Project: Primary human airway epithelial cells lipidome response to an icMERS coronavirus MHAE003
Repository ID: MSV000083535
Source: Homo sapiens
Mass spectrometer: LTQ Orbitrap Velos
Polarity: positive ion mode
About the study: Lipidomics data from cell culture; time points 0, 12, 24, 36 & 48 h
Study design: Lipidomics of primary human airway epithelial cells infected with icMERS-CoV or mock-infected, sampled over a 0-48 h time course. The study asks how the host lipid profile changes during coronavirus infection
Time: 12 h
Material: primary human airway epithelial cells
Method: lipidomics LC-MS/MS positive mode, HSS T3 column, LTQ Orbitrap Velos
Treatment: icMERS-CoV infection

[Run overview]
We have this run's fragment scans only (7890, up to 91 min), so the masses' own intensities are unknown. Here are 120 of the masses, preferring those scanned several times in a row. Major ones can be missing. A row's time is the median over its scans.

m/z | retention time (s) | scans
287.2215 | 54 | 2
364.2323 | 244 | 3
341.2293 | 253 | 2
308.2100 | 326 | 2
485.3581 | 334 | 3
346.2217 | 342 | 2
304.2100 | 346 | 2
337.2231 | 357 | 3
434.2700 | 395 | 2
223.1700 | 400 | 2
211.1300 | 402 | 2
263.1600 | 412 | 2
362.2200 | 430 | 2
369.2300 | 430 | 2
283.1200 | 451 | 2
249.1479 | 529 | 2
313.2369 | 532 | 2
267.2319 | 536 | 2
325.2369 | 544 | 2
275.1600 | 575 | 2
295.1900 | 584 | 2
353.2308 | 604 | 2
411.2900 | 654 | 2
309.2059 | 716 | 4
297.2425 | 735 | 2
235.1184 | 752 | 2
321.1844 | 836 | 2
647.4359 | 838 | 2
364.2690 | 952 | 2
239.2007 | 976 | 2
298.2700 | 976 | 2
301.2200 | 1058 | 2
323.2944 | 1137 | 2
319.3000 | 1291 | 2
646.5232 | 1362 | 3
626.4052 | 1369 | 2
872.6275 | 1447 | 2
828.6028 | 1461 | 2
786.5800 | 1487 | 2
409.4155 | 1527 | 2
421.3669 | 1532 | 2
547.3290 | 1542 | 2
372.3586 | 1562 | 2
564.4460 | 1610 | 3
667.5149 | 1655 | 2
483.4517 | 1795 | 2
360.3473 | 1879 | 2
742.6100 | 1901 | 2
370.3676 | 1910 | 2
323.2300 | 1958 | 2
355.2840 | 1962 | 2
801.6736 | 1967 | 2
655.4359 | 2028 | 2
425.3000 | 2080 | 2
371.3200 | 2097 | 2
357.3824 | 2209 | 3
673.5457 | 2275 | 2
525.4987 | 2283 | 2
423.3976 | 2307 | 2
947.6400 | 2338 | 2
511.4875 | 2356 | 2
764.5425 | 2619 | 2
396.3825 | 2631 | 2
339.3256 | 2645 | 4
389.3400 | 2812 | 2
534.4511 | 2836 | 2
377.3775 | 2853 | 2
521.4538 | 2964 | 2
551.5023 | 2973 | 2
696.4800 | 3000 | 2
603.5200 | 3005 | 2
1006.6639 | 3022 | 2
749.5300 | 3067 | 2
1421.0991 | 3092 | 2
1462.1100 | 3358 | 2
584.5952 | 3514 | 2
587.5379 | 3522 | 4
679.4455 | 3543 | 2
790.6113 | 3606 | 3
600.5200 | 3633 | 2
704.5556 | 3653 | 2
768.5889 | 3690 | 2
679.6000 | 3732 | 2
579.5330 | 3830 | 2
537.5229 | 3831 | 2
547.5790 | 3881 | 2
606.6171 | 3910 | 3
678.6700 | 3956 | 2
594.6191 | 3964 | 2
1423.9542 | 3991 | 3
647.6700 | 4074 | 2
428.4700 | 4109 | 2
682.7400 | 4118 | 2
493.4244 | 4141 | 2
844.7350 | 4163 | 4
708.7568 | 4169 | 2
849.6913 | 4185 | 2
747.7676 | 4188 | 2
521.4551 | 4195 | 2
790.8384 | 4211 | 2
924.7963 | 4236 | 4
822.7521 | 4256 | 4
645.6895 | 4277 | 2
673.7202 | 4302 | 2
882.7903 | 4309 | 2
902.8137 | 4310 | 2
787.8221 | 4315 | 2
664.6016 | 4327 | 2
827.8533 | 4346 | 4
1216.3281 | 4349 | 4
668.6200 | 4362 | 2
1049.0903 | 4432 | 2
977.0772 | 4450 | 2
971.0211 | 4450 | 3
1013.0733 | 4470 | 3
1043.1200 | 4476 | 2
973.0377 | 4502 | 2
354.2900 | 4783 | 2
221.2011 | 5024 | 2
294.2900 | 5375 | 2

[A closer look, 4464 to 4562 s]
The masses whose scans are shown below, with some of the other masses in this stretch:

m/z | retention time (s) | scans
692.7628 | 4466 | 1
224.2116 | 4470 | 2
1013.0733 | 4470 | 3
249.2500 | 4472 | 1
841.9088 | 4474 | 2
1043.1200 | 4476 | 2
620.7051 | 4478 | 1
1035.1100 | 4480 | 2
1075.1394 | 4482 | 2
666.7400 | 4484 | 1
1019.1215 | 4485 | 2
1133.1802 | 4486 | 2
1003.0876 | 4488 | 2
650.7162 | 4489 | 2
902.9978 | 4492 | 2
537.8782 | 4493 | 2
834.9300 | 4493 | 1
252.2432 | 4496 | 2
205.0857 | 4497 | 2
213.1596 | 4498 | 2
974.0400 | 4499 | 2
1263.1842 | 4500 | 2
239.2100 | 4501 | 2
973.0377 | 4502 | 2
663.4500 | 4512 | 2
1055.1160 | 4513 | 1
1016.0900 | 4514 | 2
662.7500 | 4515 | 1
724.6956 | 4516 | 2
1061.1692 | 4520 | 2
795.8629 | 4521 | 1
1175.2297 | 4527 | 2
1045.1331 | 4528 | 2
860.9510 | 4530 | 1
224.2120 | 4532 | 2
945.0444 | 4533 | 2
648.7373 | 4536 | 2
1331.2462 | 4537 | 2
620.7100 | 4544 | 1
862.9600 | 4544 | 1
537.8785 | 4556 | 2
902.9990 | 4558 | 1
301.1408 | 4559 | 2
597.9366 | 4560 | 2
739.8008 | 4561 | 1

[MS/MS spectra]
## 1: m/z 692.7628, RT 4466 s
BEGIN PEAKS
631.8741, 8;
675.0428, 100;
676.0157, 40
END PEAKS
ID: Likely inorganic or metal-containing ion. A better scan would help confirm this. (p = 0.78)

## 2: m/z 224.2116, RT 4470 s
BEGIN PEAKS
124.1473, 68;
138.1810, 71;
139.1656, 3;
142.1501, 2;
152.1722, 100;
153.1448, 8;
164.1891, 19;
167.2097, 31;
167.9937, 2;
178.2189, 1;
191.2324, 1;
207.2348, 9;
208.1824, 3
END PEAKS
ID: Composition C13H26N3+; not identified further. A better scan would help confirm this. Some main peaks are unassigned, so the spectrum may be mixed.

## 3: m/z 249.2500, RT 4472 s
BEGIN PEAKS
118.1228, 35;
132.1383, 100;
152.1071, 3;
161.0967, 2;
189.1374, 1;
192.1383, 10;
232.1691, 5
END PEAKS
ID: No formula scored well. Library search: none.

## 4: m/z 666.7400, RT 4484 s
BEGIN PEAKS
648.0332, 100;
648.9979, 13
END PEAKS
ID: Likely inorganic or metal-containing ion. A better scan would help confirm this. (p = 0.78)

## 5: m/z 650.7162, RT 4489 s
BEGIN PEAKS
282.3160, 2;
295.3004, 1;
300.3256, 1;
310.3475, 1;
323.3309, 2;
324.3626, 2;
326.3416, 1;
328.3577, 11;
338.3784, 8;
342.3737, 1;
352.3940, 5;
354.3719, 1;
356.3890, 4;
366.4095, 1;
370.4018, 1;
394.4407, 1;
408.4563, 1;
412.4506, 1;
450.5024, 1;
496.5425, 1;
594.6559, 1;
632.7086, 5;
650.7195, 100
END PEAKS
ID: Likely formula C44H91NO ([M+H]+, ion C44H92NO+). (p = 0.91).
Peaks: 282.3160 C19H40N+; 295.3004 C20H39O+; 300.3256 C19H42NO+; 310.3475 C21H44N+; 323.3309 C22H43O+; 324.3626 C22H46N+; 326.3416 C21H44NO+; 328.3577 C21H46NO+; 338.3784 C23H48N+; 342.3737 C22H48NO+; 352.3940 C24H50N+; 354.3719 C23H48NO+; 356.3890 C23H50NO+; 366.4095 C25H52N+; 394.4407 C27H56N+; 408.4563 C28H58N+; 412.4506 C27H58NO+; 450.5024 C31H64N+; 594.6559 C40H84NO+ loss of C4H8; 632.7086 C44H90N+ loss of H2O; 650.7195 C44H92NO+ precursor

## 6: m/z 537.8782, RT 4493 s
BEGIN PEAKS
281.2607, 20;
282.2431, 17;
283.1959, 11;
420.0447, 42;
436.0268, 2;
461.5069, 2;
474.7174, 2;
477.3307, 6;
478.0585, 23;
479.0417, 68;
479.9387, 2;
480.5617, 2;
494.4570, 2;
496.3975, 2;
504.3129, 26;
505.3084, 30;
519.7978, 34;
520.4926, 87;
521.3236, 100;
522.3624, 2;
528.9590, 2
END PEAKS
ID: Likely inorganic or metal-containing ion. A better scan would help confirm this. (p = 0.78)

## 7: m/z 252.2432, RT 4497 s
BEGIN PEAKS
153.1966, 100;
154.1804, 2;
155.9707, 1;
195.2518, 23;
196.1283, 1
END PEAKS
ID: Composition C15H30N3+; not identified further. A better scan would help confirm this. Some main peaks are unassigned, so the spectrum may be mixed.

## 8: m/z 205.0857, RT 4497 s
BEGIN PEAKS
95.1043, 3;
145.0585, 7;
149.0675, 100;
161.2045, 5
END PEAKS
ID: Tentative composition C12H13O3+. Some main peaks are unassigned, so the spectrum may be mixed.

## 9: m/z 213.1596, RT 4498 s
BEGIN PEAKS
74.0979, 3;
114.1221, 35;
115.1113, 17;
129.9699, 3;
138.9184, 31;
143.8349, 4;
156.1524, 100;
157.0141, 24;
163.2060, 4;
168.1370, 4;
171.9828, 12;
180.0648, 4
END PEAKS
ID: Composition C11H21N2O2+; not identified further. A better scan would help confirm this. Some main peaks are unassigned, so the spectrum may be mixed.

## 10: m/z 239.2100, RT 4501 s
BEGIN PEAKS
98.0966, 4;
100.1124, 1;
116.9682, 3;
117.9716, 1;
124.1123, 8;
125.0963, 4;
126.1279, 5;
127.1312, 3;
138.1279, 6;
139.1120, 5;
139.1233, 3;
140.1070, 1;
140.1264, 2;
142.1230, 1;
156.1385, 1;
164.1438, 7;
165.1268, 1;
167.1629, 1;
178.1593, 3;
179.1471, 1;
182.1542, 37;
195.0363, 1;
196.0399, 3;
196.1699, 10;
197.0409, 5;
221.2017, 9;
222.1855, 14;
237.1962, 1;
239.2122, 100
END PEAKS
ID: Likely formula C14H26N2O ([M+H]+, ion C14H27N2O+). (p = 0.71).
Peaks: 98.0966 C6H12N+ loss of C8H15NO; 124.1123 C8H14N+ loss of C6H13NO; 125.0963 C8H13O+ loss of C6H14N2; 126.1279 C8H16N+ loss of C6H11NO; 138.1279 C9H16N+ loss of C5H11NO; 139.1120 C9H15O+ loss of C5H12N2; 139.1233 C8H15N2+ loss of C6H12O; 164.1438 C11H18N+ loss of C3H9NO; 178.1593 C12H20N+ loss of C2H7NO; 182.1542 C11H20NO+ loss of C3H7N; 196.1699 C12H22NO+ loss of C2H5N; 221.2017 C14H25N2+ loss of H2O; 222.1855 C14H24NO+ loss of NH3; 239.2122 C14H27N2O+ precursor

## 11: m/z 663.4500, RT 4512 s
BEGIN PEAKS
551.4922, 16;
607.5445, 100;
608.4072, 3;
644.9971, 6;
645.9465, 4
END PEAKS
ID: Tentative composition C42H64O4P+. A better scan would help confirm this.

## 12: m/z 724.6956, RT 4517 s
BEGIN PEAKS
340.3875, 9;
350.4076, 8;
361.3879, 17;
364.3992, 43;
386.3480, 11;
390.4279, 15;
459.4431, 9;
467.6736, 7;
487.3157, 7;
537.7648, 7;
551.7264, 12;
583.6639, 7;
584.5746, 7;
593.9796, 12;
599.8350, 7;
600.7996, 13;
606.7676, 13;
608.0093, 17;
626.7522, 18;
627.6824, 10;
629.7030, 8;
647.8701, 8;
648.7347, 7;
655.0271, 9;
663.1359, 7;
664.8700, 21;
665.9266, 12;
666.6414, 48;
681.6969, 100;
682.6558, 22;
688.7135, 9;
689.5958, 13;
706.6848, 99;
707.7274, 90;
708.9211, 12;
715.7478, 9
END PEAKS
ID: Tentative composition C49H90NO2+.

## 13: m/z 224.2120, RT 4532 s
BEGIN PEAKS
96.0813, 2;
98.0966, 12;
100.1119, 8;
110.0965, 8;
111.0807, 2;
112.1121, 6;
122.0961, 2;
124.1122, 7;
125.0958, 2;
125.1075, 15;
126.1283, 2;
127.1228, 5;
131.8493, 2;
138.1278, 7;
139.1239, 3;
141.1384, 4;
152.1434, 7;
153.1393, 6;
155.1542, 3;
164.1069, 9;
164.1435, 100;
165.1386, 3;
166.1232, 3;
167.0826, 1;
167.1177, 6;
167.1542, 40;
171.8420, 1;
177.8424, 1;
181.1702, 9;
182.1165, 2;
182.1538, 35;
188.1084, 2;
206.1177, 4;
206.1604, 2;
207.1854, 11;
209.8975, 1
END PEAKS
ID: Likely formula C13H25N3 ([M+H]+, ion C13H26N3+). (p = 0.87).
Possible structures for C13H25N3 [M+H]+ (probability): CC(C)C1N2CC3(C)CN1CC(C)(C2)C3N (0.11); something else (0.89)
Peaks: 98.0966 C6H12N+ loss of C7H14N2; 100.1119 C6H14N+ loss of C7H12N2; 110.0965 C7H12N+ loss of C6H14N2; 112.1121 C7H14N+ loss of C6H12N2; 124.1122 C8H14N+ loss of C5H12N2; 125.1075 C7H13N2+ loss of C6H13N; 127.1228 C7H15N2+ loss of C6H11N; 138.1278 C9H16N+ loss of C4H10N2; 141.1384 C8H17N2+ loss of C5H9N; 152.1434 C10H18N+ loss of C3H8N2; 153.1393 C9H17N2+ loss of C4H9N; 164.1435 C11H18N+ loss of C2H8N2; 167.1542 C10H19N2+ loss of C3H7N; 181.1702 C11H21N2+ loss of C2H5N; 207.1854 C13H23N2+ loss of NH3

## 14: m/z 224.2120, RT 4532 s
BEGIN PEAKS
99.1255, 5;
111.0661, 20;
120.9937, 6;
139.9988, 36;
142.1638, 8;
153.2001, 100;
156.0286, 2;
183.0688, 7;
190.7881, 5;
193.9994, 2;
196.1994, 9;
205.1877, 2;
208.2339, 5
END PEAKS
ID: Composition C13H26N3+; not identified further. A better scan would help confirm this. Some main peaks are unassigned, so the spectrum may be mixed.

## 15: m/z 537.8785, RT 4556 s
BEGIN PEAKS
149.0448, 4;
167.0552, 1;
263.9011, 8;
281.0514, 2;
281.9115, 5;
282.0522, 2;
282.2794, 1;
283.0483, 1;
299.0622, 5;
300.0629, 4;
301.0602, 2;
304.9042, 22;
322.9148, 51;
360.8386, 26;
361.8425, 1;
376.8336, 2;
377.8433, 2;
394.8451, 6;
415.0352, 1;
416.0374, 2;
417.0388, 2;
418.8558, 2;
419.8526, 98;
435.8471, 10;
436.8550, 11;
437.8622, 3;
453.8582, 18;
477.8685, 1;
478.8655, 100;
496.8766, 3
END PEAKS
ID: Likely inorganic or metal-containing ion. (p = 0.80)

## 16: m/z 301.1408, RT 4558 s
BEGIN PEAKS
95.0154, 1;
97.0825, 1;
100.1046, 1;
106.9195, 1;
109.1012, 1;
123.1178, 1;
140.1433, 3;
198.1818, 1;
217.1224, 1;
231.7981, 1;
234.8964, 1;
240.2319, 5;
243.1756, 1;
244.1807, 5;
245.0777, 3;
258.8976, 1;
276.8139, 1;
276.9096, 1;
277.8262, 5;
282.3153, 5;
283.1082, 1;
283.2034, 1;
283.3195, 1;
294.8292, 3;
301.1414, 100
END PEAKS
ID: Tentative composition C16H22NaO4+. The call may need more than this one scan.

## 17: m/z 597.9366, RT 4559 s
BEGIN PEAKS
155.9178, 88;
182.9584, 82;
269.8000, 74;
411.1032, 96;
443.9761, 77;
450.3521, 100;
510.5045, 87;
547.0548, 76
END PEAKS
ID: Likely inorganic or metal-containing ion. (p = 0.65)

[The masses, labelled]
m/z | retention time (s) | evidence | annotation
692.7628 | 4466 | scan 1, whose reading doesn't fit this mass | no label
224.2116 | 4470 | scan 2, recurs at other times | probably C13H26N3+ (the spectrum may be mixed) (perhaps background, or a peak's tail)
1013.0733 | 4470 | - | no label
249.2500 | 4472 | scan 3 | no label
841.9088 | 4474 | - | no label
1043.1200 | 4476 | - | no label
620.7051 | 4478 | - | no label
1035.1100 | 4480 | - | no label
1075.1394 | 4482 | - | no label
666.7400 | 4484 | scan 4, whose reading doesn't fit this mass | no label
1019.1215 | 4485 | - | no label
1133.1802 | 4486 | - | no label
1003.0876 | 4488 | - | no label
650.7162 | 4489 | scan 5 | probably C44H91NO [M+H]+
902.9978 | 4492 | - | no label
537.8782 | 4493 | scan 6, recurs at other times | probably an inorganic or metal-containing ion (perhaps background, or a peak's tail)
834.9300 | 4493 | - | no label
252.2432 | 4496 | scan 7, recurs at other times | probably C15H30N3+ (the spectrum may be mixed) (perhaps background, or a peak's tail)
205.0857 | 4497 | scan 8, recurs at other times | tentatively C12H13O3+ (the spectrum may be mixed) (perhaps background, or a peak's tail)
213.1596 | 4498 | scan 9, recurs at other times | probably C11H21N2O2+ (the spectrum may be mixed) (perhaps background, or a peak's tail)
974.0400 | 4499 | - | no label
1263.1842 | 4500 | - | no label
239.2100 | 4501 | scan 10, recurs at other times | probably C14H26N2O [M+H]+ (perhaps background, or a peak's tail)
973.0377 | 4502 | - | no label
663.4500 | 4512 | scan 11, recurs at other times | tentatively C42H64O4P+ (perhaps background, or a peak's tail)
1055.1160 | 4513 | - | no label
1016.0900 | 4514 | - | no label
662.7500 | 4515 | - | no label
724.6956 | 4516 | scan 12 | tentatively C49H90NO2+
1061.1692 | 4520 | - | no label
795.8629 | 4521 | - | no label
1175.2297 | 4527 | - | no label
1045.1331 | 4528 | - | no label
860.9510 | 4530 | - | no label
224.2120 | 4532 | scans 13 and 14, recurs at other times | probably C13H25N3 [M+H]+ (perhaps background, or a peak's tail)
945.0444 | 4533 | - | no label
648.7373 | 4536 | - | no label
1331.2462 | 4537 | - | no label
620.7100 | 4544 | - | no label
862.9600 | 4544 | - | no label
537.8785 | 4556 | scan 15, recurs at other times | probably an inorganic or metal-containing ion (perhaps background, or a peak's tail)
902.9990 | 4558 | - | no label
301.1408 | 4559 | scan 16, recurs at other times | tentatively C16H22NaO4+ (perhaps background, or a peak's tail)
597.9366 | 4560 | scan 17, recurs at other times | probably an inorganic or metal-containing ion (perhaps background, or a peak's tail)
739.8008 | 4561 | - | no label